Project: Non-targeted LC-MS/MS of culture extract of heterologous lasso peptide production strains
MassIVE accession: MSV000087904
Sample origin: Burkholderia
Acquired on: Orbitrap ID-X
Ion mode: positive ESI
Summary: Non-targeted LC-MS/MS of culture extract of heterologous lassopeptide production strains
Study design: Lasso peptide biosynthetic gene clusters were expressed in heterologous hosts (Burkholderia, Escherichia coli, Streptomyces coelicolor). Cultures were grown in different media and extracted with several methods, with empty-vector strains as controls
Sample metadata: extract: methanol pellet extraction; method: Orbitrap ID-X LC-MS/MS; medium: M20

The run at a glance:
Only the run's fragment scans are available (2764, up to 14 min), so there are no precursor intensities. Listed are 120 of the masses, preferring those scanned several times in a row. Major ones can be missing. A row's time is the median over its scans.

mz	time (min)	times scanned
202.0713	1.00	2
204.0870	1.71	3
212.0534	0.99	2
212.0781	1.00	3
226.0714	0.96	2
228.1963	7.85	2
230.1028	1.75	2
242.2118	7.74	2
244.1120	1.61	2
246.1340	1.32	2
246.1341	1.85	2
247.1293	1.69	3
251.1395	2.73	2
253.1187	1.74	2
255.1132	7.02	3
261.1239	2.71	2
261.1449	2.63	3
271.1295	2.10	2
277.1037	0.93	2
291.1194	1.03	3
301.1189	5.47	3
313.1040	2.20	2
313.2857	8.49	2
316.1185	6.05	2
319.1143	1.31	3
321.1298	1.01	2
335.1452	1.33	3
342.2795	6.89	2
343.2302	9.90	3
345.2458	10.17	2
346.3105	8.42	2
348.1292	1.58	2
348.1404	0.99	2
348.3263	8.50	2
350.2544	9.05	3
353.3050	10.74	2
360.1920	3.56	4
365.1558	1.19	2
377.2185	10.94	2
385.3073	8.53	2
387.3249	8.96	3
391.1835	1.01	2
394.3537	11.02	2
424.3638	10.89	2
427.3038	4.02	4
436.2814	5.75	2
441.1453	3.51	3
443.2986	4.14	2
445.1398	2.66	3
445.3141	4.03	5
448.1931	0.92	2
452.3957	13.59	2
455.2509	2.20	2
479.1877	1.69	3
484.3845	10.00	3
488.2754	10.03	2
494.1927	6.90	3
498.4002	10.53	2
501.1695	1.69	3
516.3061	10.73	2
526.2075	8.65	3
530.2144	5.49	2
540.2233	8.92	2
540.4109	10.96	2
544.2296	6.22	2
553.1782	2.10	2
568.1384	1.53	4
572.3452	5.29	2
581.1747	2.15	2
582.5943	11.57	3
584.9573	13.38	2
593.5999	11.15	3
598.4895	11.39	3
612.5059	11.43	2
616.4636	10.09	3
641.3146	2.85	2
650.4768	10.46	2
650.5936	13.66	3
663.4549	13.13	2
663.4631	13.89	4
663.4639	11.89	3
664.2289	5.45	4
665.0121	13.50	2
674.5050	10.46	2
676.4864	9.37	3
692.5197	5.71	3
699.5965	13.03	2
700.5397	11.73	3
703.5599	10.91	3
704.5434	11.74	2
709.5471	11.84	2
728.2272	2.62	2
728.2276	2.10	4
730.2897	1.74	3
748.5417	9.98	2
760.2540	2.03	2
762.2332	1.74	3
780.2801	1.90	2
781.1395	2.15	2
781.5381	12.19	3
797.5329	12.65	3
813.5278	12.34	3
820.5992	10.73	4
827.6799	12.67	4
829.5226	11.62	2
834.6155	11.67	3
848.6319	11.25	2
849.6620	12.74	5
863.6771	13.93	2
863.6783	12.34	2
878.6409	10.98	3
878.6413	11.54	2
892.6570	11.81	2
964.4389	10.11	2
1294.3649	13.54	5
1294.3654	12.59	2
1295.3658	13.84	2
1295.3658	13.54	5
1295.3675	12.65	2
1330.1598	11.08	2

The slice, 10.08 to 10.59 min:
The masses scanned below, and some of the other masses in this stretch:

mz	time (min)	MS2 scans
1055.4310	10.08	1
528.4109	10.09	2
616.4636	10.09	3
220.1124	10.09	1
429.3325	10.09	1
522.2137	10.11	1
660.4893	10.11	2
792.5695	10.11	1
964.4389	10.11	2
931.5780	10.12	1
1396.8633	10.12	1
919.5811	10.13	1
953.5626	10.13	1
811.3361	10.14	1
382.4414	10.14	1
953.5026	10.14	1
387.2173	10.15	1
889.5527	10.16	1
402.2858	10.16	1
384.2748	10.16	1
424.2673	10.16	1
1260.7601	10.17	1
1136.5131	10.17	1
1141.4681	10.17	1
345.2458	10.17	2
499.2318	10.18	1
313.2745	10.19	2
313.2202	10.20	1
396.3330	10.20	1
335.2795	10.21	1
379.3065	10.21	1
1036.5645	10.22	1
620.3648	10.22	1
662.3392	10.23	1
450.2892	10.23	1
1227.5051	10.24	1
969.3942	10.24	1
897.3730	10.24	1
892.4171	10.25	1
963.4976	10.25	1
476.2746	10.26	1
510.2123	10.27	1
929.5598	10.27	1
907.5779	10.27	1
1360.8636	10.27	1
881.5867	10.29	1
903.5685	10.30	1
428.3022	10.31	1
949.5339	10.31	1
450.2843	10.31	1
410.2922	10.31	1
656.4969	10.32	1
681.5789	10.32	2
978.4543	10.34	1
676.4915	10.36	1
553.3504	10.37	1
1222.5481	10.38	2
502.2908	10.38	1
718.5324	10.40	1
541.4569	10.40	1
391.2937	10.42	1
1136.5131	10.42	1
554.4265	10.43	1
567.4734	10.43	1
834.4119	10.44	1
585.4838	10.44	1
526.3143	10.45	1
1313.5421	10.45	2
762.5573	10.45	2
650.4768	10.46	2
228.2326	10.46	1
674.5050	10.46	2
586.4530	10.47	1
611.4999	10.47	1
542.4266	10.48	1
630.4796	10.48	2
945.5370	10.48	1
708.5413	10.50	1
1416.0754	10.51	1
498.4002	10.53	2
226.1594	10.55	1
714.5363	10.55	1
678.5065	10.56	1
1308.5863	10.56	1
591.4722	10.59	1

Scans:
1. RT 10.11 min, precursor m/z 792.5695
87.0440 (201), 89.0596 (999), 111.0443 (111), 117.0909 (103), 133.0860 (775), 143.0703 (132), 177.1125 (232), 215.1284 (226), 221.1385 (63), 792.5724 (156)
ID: Small ions: 143.0703 C7H11O3+, 133.0860 C6H13O3+, 117.0909 C6H13O2+, 111.0443 C6H7O2+, 89.0596 C4H9O2+, 87.0440 C4H7O2+. Commonly read as 133.0860 (polyethylene glycol unit), 89.0596 (polyethylene glycol unit), though other structures fit. No confident formula. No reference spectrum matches.

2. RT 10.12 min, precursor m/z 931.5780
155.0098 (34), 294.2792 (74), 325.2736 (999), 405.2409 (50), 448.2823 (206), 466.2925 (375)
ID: Ion formula probably C44H89N2O14P2+. Class: Glycerophospholipids.
Peak formulas, by exact mass:
294.2792: C19H36NO+
325.2736: C20H37O3+
466.2925: C22H45NO7P+

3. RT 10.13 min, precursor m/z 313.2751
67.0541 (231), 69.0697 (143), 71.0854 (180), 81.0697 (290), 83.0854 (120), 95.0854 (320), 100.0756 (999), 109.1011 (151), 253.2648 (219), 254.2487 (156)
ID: Ion formula probably C19H37O3+. A better scan would help confirm this. Some main peaks are unassigned, so the spectrum may be mixed.

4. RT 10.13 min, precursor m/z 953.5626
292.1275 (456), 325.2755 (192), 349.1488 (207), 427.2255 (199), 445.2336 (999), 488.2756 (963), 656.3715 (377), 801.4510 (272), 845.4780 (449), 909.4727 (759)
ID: Ion formula probably C44H88N2NaO14P2+. A better scan would help confirm this.
Peak formulas, by exact mass:
292.1275: C10H24NNaO5P+

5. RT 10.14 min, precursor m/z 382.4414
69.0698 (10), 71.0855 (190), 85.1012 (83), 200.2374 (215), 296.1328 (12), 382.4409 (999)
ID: Ion formula C26H56N+; adduct and structure open.
Peak formulas, by exact mass:
69.0698: C5H9+
71.0855: C5H11+
85.1012: C6H13+
200.2374: C13H30N+ (C13H26 lost)
382.4409: C26H56N+ (precursor)

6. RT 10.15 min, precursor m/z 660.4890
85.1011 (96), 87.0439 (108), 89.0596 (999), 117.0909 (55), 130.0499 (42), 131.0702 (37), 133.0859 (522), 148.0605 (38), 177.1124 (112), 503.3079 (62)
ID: [M+NH4]+ of C32H66O12; a weak lead is CCCCCCCCCCOCCOCCOCCOCCOCCOCCOCCOCCOCCOCCOCCO or something close to it.
Peak formulas, by exact mass:
85.1011: C6H13+
87.0439: C4H7O2+
89.0596: C4H9O2+
117.0909: C6H13O2+
133.0859: C6H13O3+
177.1124: C8H17O4+
503.3079: C22H47O12+ (C10H23N lost)

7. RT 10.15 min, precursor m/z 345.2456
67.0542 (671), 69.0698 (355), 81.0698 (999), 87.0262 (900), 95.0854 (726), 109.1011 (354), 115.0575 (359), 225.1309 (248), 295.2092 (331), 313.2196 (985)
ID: Neutral losses: CH4O to 313.2196. Small ions: 109.1011 C8H13+, 95.0854 C7H11+, 81.0698 C6H9+, 69.0698 C5H9+, 67.0542 C5H7+. Formula candidates: C19H37O3S+, score 0.19. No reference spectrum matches.

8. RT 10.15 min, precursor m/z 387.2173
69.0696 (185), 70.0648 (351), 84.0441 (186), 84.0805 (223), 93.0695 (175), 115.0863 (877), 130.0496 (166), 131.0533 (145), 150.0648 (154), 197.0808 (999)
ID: Small ions: 130.0496 C5H8NO3+, 115.0863 C5H11N2O+, 93.0695 C7H9+, 84.0805 C5H10N+, 84.0441 C4H6NO+, 70.0648 C4H8N+, 69.0696 C5H9+. Commonly read as 84.0805 (lysine or pipecolate immonium), 84.0441 (glutamate or glutamine fragment), 70.0648 (proline immonium), though other structures fit. No confident formula. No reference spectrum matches.

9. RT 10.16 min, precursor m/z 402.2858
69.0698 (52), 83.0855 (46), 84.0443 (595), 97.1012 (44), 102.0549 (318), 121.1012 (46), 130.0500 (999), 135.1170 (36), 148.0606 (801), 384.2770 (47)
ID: Ion formula C21H40NO6+; adduct and structure open. Class: Carboxylic acids and derivatives.
Peak formulas, by exact mass:
69.0698: C5H9+
83.0855: C6H11+
84.0443: C4H6NO+
97.1012: C7H13+
102.0549: C4H8NO2+
121.1012: C9H13+
130.0500: C5H8NO3+
148.0606: C5H10NO4+

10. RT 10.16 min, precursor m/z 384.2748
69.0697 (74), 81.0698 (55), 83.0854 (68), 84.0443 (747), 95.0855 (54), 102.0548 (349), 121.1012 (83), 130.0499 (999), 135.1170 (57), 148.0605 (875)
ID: Lipid FA 16:1 amide of glutamic acid (C21H37NO5, [M+H]+), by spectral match. Compound class: N-acyl amide.
Peak formulas, by exact mass:
81.0698: C6H9+
83.0854: C6H11+
84.0443: C4H6NO+
95.0855: C7H11+
102.0548: C4H8NO2+
121.1012: C9H13+
130.0499: C5H8NO3+
135.1170: C10H15+
148.0605: C5H10NO4+

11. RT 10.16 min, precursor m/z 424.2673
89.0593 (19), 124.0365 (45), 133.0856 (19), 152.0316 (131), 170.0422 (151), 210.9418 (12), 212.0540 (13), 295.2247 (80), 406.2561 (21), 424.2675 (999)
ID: C21H39NNaO6+; most likely C21H39NO6 as [M+Na]+. No structure assigned. Class: Carboxylic acids and derivatives.
Peak formulas, by exact mass:
124.0365: C4H7NNaO2+
152.0316: C5H7NNaO3+
170.0422: C5H9NNaO4+
295.2247: C16H32NaO3+ (C5H7NO3 lost)
406.2561: C21H37NNaO5+ (H2O lost)
424.2675: C21H39NNaO6+ (precursor)

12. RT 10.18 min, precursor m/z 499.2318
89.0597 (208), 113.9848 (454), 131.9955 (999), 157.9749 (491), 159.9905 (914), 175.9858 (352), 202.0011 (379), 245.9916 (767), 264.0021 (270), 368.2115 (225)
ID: Small ions: 89.0597 C4H9O2+. Commonly read as 89.0597 (polyethylene glycol unit), though other structures fit. No confident formula. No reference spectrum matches.

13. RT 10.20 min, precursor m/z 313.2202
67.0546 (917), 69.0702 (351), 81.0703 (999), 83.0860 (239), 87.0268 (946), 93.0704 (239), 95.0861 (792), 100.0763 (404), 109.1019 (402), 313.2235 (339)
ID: Small ions: 109.1019 C8H13+, 100.0763 C5H10NO+, 95.0861 C7H11+, 93.0704 C7H9+, 83.0860 C6H11+, 81.0703 C6H9+, 69.0702 C5H9+, 67.0546 C5H7+. No confident formula. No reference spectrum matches.

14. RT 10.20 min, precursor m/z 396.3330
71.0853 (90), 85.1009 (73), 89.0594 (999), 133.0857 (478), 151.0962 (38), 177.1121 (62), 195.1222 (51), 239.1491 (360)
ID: [M+NH4]+ of C20H42O6; a weak lead is 2-[2-[2-[2-(2-decoxyethoxy)ethoxy]ethoxy]ethoxy]ethanol, CCCCCCCCCCOCCOCCOCCOCCOCCO or something close to it. Class: Organooxygen compounds.
Peak formulas, by exact mass:
71.0853: C5H11+
85.1009: C6H13+
89.0594: C4H9O2+
133.0857: C6H13O3+
177.1121: C8H17O4+
195.1222: C8H19O5+
239.1491: C10H23O6+ (C10H23N lost)

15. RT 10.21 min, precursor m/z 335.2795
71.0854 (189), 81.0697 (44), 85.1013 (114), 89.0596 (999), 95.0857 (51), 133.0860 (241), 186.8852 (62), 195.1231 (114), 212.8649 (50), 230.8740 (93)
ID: [M+H]+ of C18H38O5; a weak lead is 2-[2-[2-(2-decoxyethoxy)ethoxy]ethoxy]ethanol, CCCCCCCCCCOCCOCCOCCOCCO or something close to it. Class: Organooxygen compounds.
Peak formulas, by exact mass:
71.0854: C5H11+
81.0697: C6H9+
85.1013: C6H13+
95.0857: C7H11+
195.1231: C8H19O5+ (C10H20 lost)

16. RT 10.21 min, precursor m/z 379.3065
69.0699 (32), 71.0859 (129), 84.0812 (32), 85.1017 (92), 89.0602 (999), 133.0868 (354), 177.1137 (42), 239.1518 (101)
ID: Comes out with scan 14, and the two masses fit one molecule, C20H42O6, as [M+NH4]+ there and [M+H]+ here. The ion is then C20H43O6+.
Peak formulas, by exact mass:
71.0859: C5H11+
85.1017: C6H13+
89.0602: C4H9O2+
133.0868: C6H13O3+

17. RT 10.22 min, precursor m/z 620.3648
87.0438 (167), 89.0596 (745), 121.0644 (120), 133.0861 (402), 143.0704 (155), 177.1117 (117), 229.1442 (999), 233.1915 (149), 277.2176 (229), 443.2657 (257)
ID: Ion formula probably C30H54NO12+. The call may need more than this one scan.
Peak formulas, by exact mass:
87.0438: C4H7O2+
89.0596: C4H9O2+
121.0644: C8H9O+
133.0861: C6H13O3+
143.0704: C7H11O3+
177.1117: C8H17O4+
229.1442: C12H21O4+
443.2657: C23H39O8+ (C7H15NO4 lost)

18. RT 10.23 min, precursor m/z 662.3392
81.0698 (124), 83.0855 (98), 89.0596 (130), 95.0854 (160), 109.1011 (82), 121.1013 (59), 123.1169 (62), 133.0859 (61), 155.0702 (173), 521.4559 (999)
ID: Small ions: 155.0702 C8H11O3+, 133.0859 C6H13O3+, 123.1169 C9H15+, 121.1013 C9H13+, 109.1011 C8H13+, 95.0854 C7H11+, 89.0596 C4H9O2+, 83.0855 C6H11+, 81.0698 C6H9+. No confident formula. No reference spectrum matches.

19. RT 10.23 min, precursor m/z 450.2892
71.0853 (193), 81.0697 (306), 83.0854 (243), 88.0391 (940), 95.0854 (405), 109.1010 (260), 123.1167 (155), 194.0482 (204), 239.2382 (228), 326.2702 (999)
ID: C22H44NO6S+; most likely C22H43NO6S as [M+H]+. No structure assigned. Class: Carboxylic acids and derivatives.
Peak formulas, by exact mass:
71.0853: C5H11+
81.0697: C6H9+
83.0854: C6H11+
88.0391: C3H6NO2+
95.0854: C7H11+
109.1010: C8H13+
123.1167: C9H15+
194.0482: C6H12NO4S+
326.2702: C19H36NO3+ (C3H8O3S lost)

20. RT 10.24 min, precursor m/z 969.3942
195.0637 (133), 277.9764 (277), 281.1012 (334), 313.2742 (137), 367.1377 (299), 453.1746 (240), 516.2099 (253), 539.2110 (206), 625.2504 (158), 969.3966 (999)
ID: C44H66NaO22+; most likely C44H66O22 as [M+Na]+. No structure assigned. A better scan would help confirm this.
Structure candidates for C44H66O22 [M+Na]+, most likely first:
CC1CC(=O)OC(C)CC(=O)OC(C)CC(=O)OC(C)CC(=O)OC(C)CC(=O)OC(C)CC(=O)OC(C)CC(=O)OC(C)CC(=O)OC(C)CC(=O)OC(C)CC(=O)OC(C)CC(=O)O1 (in silico): 13%
something else: 87%
Peak formulas, by exact mass:
281.1012: C14H17O6+
313.2742: C19H37O3+
625.2504: C30H41O14+
969.3966: C44H66NaO22+ (precursor)

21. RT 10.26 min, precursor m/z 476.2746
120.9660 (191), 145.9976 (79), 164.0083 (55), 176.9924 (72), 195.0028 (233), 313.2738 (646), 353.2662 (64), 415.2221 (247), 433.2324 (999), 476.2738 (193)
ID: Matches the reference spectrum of LPE 16:0: C21H44NO7P, ion [M+Na]+. The spectrum gives chain length, not branching or attachment site. Compound class: lysophosphatidylethanolamine.
Peak formulas, by exact mass:
145.9976: C2H6NNaO3P+
164.0083: C2H8NNaO4P+
176.9924: C3H7NaO5P+
195.0028: C3H9NaO6P+
313.2738: C19H37O3+ (C2H7NNaO4P lost)
353.2662: C19H38NaO4+ (C2H6NO3P lost)
415.2221: C19H37NaO6P+ (C2H7NO lost)
433.2324: C19H39NaO7P+ (C2H5N lost)
476.2738: C21H44NNaO7P+ (precursor)

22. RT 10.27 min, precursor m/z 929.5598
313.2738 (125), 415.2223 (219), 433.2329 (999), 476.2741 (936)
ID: Comes out with scan 21, and the two masses fit one molecule, C21H44NO7P, as [M+Na]+ there and [2M+Na]+ here. The ion is then C42H88N2NaO14P2+.
Peak formulas, by exact mass:
476.2741: C21H44NNaO7P+

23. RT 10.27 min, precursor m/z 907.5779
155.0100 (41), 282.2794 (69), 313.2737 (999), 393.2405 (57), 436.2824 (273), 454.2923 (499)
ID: Comes out with scan 21, and together they fit one molecule, C21H44NO7P, as [M+Na]+ there and [2M+H]+ here. That would make the ion C42H89N2O14P2+.
Peak formulas, by exact mass:
155.0100: C3H8O5P+
282.2794: C18H36NO+
313.2737: C19H37O3+
454.2923: C21H45NO7P+

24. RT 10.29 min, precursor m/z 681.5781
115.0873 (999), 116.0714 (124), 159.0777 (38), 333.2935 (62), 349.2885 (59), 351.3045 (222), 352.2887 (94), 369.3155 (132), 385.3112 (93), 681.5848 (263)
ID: [M+H]+ of C40H76N2O6; a weak lead is CCCCCCCCCCCCCC(CC(=O)NC(CCCN)C(=O)O)OC(=O)CC(O)CCCCCCCC1CC1CCCCCC or something close to it. Class: Carboxylic acids and derivatives.
Structure candidates for C40H76N2O6 [M+H]+, most likely first:
CCCCCCCCCCCCCC(CC(=O)NC(CCCN)C(=O)O)OC(=O)CC(O)CCCCCCCC1CC1CCCCCC: 27%
CCCCCCCCCCCCCC(CC(=O)NC(CCCN)C(=O)O)OC(=O)C(O)CCCCCCCCC1CC1CCCCCC: 22%
something else: 51%
Peak formulas, by exact mass:
115.0873: C5H11N2O+
116.0714: C5H10NO2+
349.2885: C26H37+
351.3045: C26H39+
369.3155: C26H41O+
681.5848: C40H77N2O6+ (precursor)

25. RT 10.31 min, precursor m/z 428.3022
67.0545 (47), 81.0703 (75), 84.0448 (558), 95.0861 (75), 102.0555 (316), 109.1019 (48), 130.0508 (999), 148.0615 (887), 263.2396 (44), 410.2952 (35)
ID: C23H42NO6+; most likely C23H41NO6 as [M+H]+. No structure assigned.
Peak formulas, by exact mass:
67.0545: C5H7+
81.0703: C6H9+
84.0448: C4H6NO+
95.0861: C7H11+
102.0555: C4H8NO2+
109.1019: C8H13+
130.0508: C5H8NO3+

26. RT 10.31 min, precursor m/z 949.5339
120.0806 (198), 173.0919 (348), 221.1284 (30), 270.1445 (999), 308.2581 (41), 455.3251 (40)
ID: Small ions: 173.0919 C7H13N2O3+, 120.0806 C8H10N+. Commonly read as 120.0806 (phenylalanine immonium), though other structures fit. No confident formula. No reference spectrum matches.

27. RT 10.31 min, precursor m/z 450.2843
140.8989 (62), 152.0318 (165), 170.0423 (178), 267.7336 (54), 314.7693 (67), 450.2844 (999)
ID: Appears at about the same time as scan 25, and the two masses fit one molecule, C23H41NO6, as [M+H]+ there and [M+Na]+ here. That would make the ion C23H41NNaO6+.
Peak formulas, by exact mass:
152.0318: C5H7NNaO3+
170.0423: C5H9NNaO4+
450.2844: C23H41NNaO6+ (precursor)

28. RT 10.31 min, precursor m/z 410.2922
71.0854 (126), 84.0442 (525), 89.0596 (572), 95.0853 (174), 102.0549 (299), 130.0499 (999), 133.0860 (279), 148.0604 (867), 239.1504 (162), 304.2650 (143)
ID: Appears at about the same time as scan 25, and together they fit one molecule, C23H41NO6, as [M+H]+ there and [M+H-H2O]+ here. The ion is then C23H40NO5+.
Peak formulas, by exact mass:
71.0854: C5H11+
84.0442: C4H6NO+
95.0853: C7H11+
102.0549: C4H8NO2+
130.0499: C5H8NO3+
148.0604: C5H10NO4+
239.1504: C13H21NO3+•

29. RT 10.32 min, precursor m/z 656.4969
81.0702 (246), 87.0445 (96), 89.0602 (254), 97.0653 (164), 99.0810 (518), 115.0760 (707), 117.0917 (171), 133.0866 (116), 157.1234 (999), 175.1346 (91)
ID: C33H70NO11+; most likely C33H66O11 as [M+NH4]+. No structure assigned. Class: Organooxygen compounds.
Structure candidates for C33H66O11 [M+NH4]+, most likely first:
C=CCOCC(C)OCC(C)OCC(C)OCC(C)OCC(C)OCC(C)OCC(C)OCC(C)OCC(C)OCC(C)O (in silico): 15%
C=CCOC(C)COC(C)COC(C)COC(C)COC(C)COC(C)COC(C)COC(C)COC(C)COC(C)CO (in silico): 5%
something else: 80%
Peak formulas, by exact mass:
81.0702: C6H9+
87.0445: C4H7O2+
89.0602: C4H9O2+
97.0653: C6H9O+
99.0810: C6H11O+
115.0760: C6H11O2+
117.0917: C6H13O2+
133.0866: C6H13O3+

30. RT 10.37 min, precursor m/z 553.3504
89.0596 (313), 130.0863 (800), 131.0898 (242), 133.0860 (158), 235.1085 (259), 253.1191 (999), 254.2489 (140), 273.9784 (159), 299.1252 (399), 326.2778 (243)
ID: Small ions: 133.0860 C6H13O3+, 130.0863 C6H12NO2+, 89.0596 C4H9O2+. Commonly read as 133.0860 (polyethylene glycol unit), 89.0596 (polyethylene glycol unit), though other structures fit. No confident formula. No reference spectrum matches.

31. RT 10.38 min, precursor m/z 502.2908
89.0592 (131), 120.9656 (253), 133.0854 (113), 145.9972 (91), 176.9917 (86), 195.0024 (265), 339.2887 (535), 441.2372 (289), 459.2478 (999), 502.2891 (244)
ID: Tentative: LPE 18:1 (C23H46NO7P, [M+Na]+). The chain is known only by its carbons and double bonds.
Peak formulas, by exact mass:
89.0592: C4H9O2+
145.9972: C2H6NNaO3P+
176.9917: C3H7NaO5P+
195.0024: C3H9NaO6P+
339.2887: C21H39O3+ (C2H7NNaO4P lost)
441.2372: C21H39NaO6P+ (C2H7NO lost)
459.2478: C21H41NaO7P+ (C2H5N lost)
502.2891: C23H46NNaO7P+ (precursor)

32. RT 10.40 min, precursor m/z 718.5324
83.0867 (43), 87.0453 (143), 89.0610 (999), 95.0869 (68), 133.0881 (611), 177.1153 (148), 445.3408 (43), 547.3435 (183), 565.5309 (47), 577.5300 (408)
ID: Ion formula probably C35H76NO13+.

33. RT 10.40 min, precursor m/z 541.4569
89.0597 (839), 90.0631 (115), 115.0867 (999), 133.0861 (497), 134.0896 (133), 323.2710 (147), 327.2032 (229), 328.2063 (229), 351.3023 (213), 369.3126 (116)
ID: Small ions: 133.0861 C6H13O3+, 115.0867 C5H11N2O+, 89.0597 C4H9O2+. Commonly read as 133.0861 (polyethylene glycol unit), 89.0597 (polyethylene glycol unit), though other structures fit. No confident formula. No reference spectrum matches.

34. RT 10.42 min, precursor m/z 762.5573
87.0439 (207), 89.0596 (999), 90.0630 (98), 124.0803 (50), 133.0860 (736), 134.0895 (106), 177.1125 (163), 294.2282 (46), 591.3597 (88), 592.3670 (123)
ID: Small ions: 133.0860 C6H13O3+, 89.0596 C4H9O2+, 87.0439 C4H7O2+. Commonly read as 133.0860 (polyethylene glycol unit), 89.0596 (polyethylene glycol unit), though other structures fit. No confident formula. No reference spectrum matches.

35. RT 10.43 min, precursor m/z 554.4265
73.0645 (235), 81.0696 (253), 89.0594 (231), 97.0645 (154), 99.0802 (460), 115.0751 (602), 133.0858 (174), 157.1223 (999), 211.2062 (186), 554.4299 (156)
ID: C28H60NO9+; most likely C28H56O9 as [M+NH4]+. No structure assigned. Class: Organooxygen compounds.
Peak formulas, by exact mass:
73.0645: C4H9O+
81.0696: C6H9+
89.0594: C4H9O2+
97.0645: C6H9O+
99.0802: C6H11O+
115.0751: C6H11O2+
133.0858: C6H13O3+
157.1223: C9H17O2+
211.2062: C14H27O+
554.4299: C28H60NO9+ (precursor)

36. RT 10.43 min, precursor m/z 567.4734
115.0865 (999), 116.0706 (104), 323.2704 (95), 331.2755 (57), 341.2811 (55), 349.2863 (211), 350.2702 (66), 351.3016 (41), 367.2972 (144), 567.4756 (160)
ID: [M+H]+ of C33H62N2O5; a weak lead is CCCCCCC=CC(CCCCCCC(=O)NC(CCCN)C(=O)O)OC(=O)CCCCCCCCCCC or something close to it. Class: Carboxylic acids and derivatives.
Structure candidates for C33H62N2O5 [M+H]+, most likely first:
CCCCCCC=CC(CCCCCCC(=O)NC(CCCN)C(=O)O)OC(=O)CCCCCCCCCCC: 40%
CCCCCCCC=CC(CCCCCCC(=O)NC(CCCN)C(=O)O)OC(=O)CCCCCCCCCC: 3%
something else: 57%
Peak formulas, by exact mass:
115.0865: C5H11N2O+
116.0706: C5H10NO2+
323.2704: C19H35N2O2+
341.2811: C19H37N2O3+
349.2863: C21H37N2O2+
350.2702: C21H36NO3+
351.3016: C21H39N2O2+
567.4756: C33H63N2O5+ (precursor)

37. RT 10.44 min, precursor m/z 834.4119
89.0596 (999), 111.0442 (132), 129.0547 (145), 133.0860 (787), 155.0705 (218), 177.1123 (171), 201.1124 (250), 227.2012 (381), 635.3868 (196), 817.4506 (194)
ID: Small ions: 155.0705 C8H11O3+, 133.0860 C6H13O3+, 129.0547 C6H9O3+, 111.0442 C6H7O2+, 89.0596 C4H9O2+. Commonly read as 133.0860 (polyethylene glycol unit), 89.0596 (polyethylene glycol unit), though other structures fit. No confident formula. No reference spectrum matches.

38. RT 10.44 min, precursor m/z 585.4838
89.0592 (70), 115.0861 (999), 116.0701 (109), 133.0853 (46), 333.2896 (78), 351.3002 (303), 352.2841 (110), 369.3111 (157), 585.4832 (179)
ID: Ion formula probably C33H65N2O6+. Another ion of the same compound would help confirm this.
Peak formulas, by exact mass:
115.0861: C5H11N2O+
116.0701: C5H10NO2+
351.3002: C21H39N2O2+
352.2841: C21H38NO3+
369.3111: C21H41N2O3+
585.4832: C33H65N2O6+ (precursor)

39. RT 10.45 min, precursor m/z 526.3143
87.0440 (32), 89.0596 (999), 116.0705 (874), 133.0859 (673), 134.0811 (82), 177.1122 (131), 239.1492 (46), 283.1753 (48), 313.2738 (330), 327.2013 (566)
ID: Ion formula probably C26H49KNO7+. Another ion of the same compound would help confirm this.
Peak formulas, by exact mass:
116.0705: C5H10NO2+
134.0811: C5H12NO3+
239.1492: C10H23O6+
283.1753: C12H27O7+
313.2738: C19H37O3+

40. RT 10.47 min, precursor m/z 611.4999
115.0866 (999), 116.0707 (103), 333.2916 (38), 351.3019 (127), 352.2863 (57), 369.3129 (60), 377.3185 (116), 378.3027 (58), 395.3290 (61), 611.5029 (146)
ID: Small ions: 116.0707 C5H10NO2+, 115.0866 C5H11N2O+. No confident formula. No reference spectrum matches.

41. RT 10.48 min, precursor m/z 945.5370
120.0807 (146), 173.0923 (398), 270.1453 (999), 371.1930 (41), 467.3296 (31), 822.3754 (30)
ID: Small ions: 173.0923 C7H13N2O3+, 120.0807 C8H10N+. No confident formula. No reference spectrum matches.

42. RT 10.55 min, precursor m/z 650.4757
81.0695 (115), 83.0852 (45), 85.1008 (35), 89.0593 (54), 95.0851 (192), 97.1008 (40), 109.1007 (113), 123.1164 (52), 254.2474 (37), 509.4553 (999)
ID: PE 29:0, C34H68NO8P, [M+H]+; phosphatidylethanolamine by its class-specific fragments. Only the total of carbons and double bonds is known.
Peak formulas, by exact mass:
81.0695: C6H9+
83.0852: C6H11+
95.0851: C7H11+
109.1007: C8H13+
123.1164: C9H15+
509.4553: C32H61O4+ (C2H8NO4P lost)

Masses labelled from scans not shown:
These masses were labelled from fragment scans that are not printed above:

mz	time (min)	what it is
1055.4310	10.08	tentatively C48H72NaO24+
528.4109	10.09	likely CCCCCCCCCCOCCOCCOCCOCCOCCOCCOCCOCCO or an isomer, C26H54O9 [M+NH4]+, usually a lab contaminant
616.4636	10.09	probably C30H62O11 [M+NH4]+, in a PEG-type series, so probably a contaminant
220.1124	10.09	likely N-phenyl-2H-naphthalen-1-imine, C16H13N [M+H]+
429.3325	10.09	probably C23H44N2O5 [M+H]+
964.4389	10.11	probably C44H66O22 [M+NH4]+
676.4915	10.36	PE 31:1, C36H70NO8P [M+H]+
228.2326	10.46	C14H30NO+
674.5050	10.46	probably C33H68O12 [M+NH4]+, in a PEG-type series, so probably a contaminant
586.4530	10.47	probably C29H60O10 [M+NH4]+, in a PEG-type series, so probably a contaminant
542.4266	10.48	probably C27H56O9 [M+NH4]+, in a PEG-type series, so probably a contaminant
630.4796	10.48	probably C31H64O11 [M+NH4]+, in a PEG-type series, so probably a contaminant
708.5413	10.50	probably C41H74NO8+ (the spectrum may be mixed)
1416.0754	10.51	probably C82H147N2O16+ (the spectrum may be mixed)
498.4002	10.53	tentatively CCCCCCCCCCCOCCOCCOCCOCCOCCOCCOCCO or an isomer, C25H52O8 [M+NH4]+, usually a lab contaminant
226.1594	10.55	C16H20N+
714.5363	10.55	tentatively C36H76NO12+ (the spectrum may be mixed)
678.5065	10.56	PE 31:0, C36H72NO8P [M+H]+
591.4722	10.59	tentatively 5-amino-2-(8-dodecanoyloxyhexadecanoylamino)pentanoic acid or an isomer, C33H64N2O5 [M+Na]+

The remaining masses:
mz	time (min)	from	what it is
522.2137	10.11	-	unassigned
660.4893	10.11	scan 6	tentatively CCCCCCCCCCOCCOCCOCCOCCOCCOCCOCCOCCOCCOCCOCCO or an isomer, C32H66O12 [M+NH4]+, usually a lab contaminant
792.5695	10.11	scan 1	unassigned
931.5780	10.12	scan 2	tentatively C44H89N2O14P2+
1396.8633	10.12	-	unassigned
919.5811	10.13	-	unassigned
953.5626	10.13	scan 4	tentatively C44H88N2NaO14P2+
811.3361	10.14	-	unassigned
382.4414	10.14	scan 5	C26H56N+
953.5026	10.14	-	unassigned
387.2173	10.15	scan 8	unassigned
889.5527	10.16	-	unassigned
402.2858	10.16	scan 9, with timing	probably [M+H]+ of the molecule that gives 424.2673 (C21H39NO6)
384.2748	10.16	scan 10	putatively FA 16:1 amide of glutamic acid, C21H37NO5 [M+H]+
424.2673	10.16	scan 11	probably C21H39NO6 [M+Na]+
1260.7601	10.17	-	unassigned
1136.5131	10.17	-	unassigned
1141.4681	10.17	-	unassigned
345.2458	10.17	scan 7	unassigned
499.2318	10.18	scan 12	unassigned
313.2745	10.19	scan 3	tentatively C19H37O3+ (the spectrum may be mixed)
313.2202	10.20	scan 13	unassigned
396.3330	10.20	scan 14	tentatively 2-[2-[2-[2-(2-decoxyethoxy)ethoxy]ethoxy]ethoxy]ethanol or an isomer, C20H42O6 [M+NH4]+, usually a lab contaminant
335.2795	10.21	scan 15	tentatively 2-[2-[2-(2-decoxyethoxy)ethoxy]ethoxy]ethanol or an isomer, C18H38O5 [M+H]+, usually a lab contaminant
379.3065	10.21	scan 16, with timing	probably [M+H]+ of the molecule that gives 396.3330 (C20H42O6), usually a lab contaminant
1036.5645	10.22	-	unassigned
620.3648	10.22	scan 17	tentatively C30H54NO12+
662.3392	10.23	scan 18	unassigned
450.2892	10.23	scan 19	probably C22H43NO6S [M+H]+
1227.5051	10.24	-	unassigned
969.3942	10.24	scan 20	probably C44H66O22 [M+Na]+
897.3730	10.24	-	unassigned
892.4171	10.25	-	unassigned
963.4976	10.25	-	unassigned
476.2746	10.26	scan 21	putatively LPE 16:0, C21H44NO7P [M+Na]+
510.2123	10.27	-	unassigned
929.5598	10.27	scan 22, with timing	probably [2M+Na]+ of the molecule that gives 476.2746 (putatively LPE 16:0)
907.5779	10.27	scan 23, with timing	probably [2M+H]+ of the molecule that gives 476.2746 (putatively LPE 16:0)
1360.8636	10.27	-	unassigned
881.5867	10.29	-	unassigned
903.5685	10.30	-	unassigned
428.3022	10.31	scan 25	probably C23H41NO6 [M+H]+
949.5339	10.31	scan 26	unassigned
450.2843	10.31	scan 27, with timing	probably [M+Na]+ of the molecule that gives 428.3022 (C23H41NO6)
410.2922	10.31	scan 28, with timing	probably [M+H-H2O]+ of the molecule that gives 428.3022 (C23H41NO6)
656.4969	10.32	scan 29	probably C33H66O11 [M+NH4]+
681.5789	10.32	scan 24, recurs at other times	tentatively CCCCCCCCCCCCCC(CC(=O)NC(CCCN)C(=O)O)OC(=O)CC(O)CCCCCCCC1CC1CCCCCC or an isomer, C40H76N2O6 [M+H]+ (perhaps background, or a peak's tail)
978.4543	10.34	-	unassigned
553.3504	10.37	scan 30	unassigned
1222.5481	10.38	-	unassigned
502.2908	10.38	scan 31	tentatively LPE 18:1 or an isomer, C23H46NO7P [M+Na]+
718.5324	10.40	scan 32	tentatively C35H76NO13+, in a PEG-type series, so probably a contaminant
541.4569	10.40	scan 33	unassigned
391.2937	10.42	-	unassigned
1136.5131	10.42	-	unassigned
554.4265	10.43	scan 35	probably C28H56O9 [M+NH4]+
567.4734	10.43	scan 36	tentatively CCCCCCC=CC(CCCCCCC(=O)NC(CCCN)C(=O)O)OC(=O)CCCCCCCCCCC or an isomer, C33H62N2O5 [M+H]+
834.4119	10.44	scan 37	unassigned
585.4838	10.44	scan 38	tentatively C33H65N2O6+
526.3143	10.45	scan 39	tentatively C26H49KNO7+
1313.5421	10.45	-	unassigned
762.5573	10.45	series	probably an ethoxylated polymer, in a series with steps of C2H4O
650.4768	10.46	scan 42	PE 29:0, C34H68NO8P [M+H]+
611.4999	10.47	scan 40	unassigned
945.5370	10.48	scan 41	unassigned
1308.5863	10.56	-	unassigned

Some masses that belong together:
- At 10.16 min, 2 masses probably come from one molecule, C21H39NO6: 424.2673 [M+Na]+ and 402.2858 [M+H]+.
- At 10.20 min, 2 masses probably come from one molecule, tentatively 2-[2-[2-[2-(2-decoxyethoxy)ethoxy]ethoxy]ethoxy]ethanol or an isomer (C20H42O6), usually a lab contaminant: 396.3330 [M+NH4]+ and 379.3065 [M+H]+.
- At 10.26 min, 3 masses probably come from one molecule, putatively LPE 16:0 (C21H44NO7P): 476.2746 [M+Na]+, 907.5779 [2M+H]+ and 929.5598 [2M+Na]+.
- At 10.31 min, 3 masses probably come from one molecule, C23H41NO6: 428.3022 [M+H]+, 450.2843 [M+Na]+ and 410.2922 [M+H-H2O]+.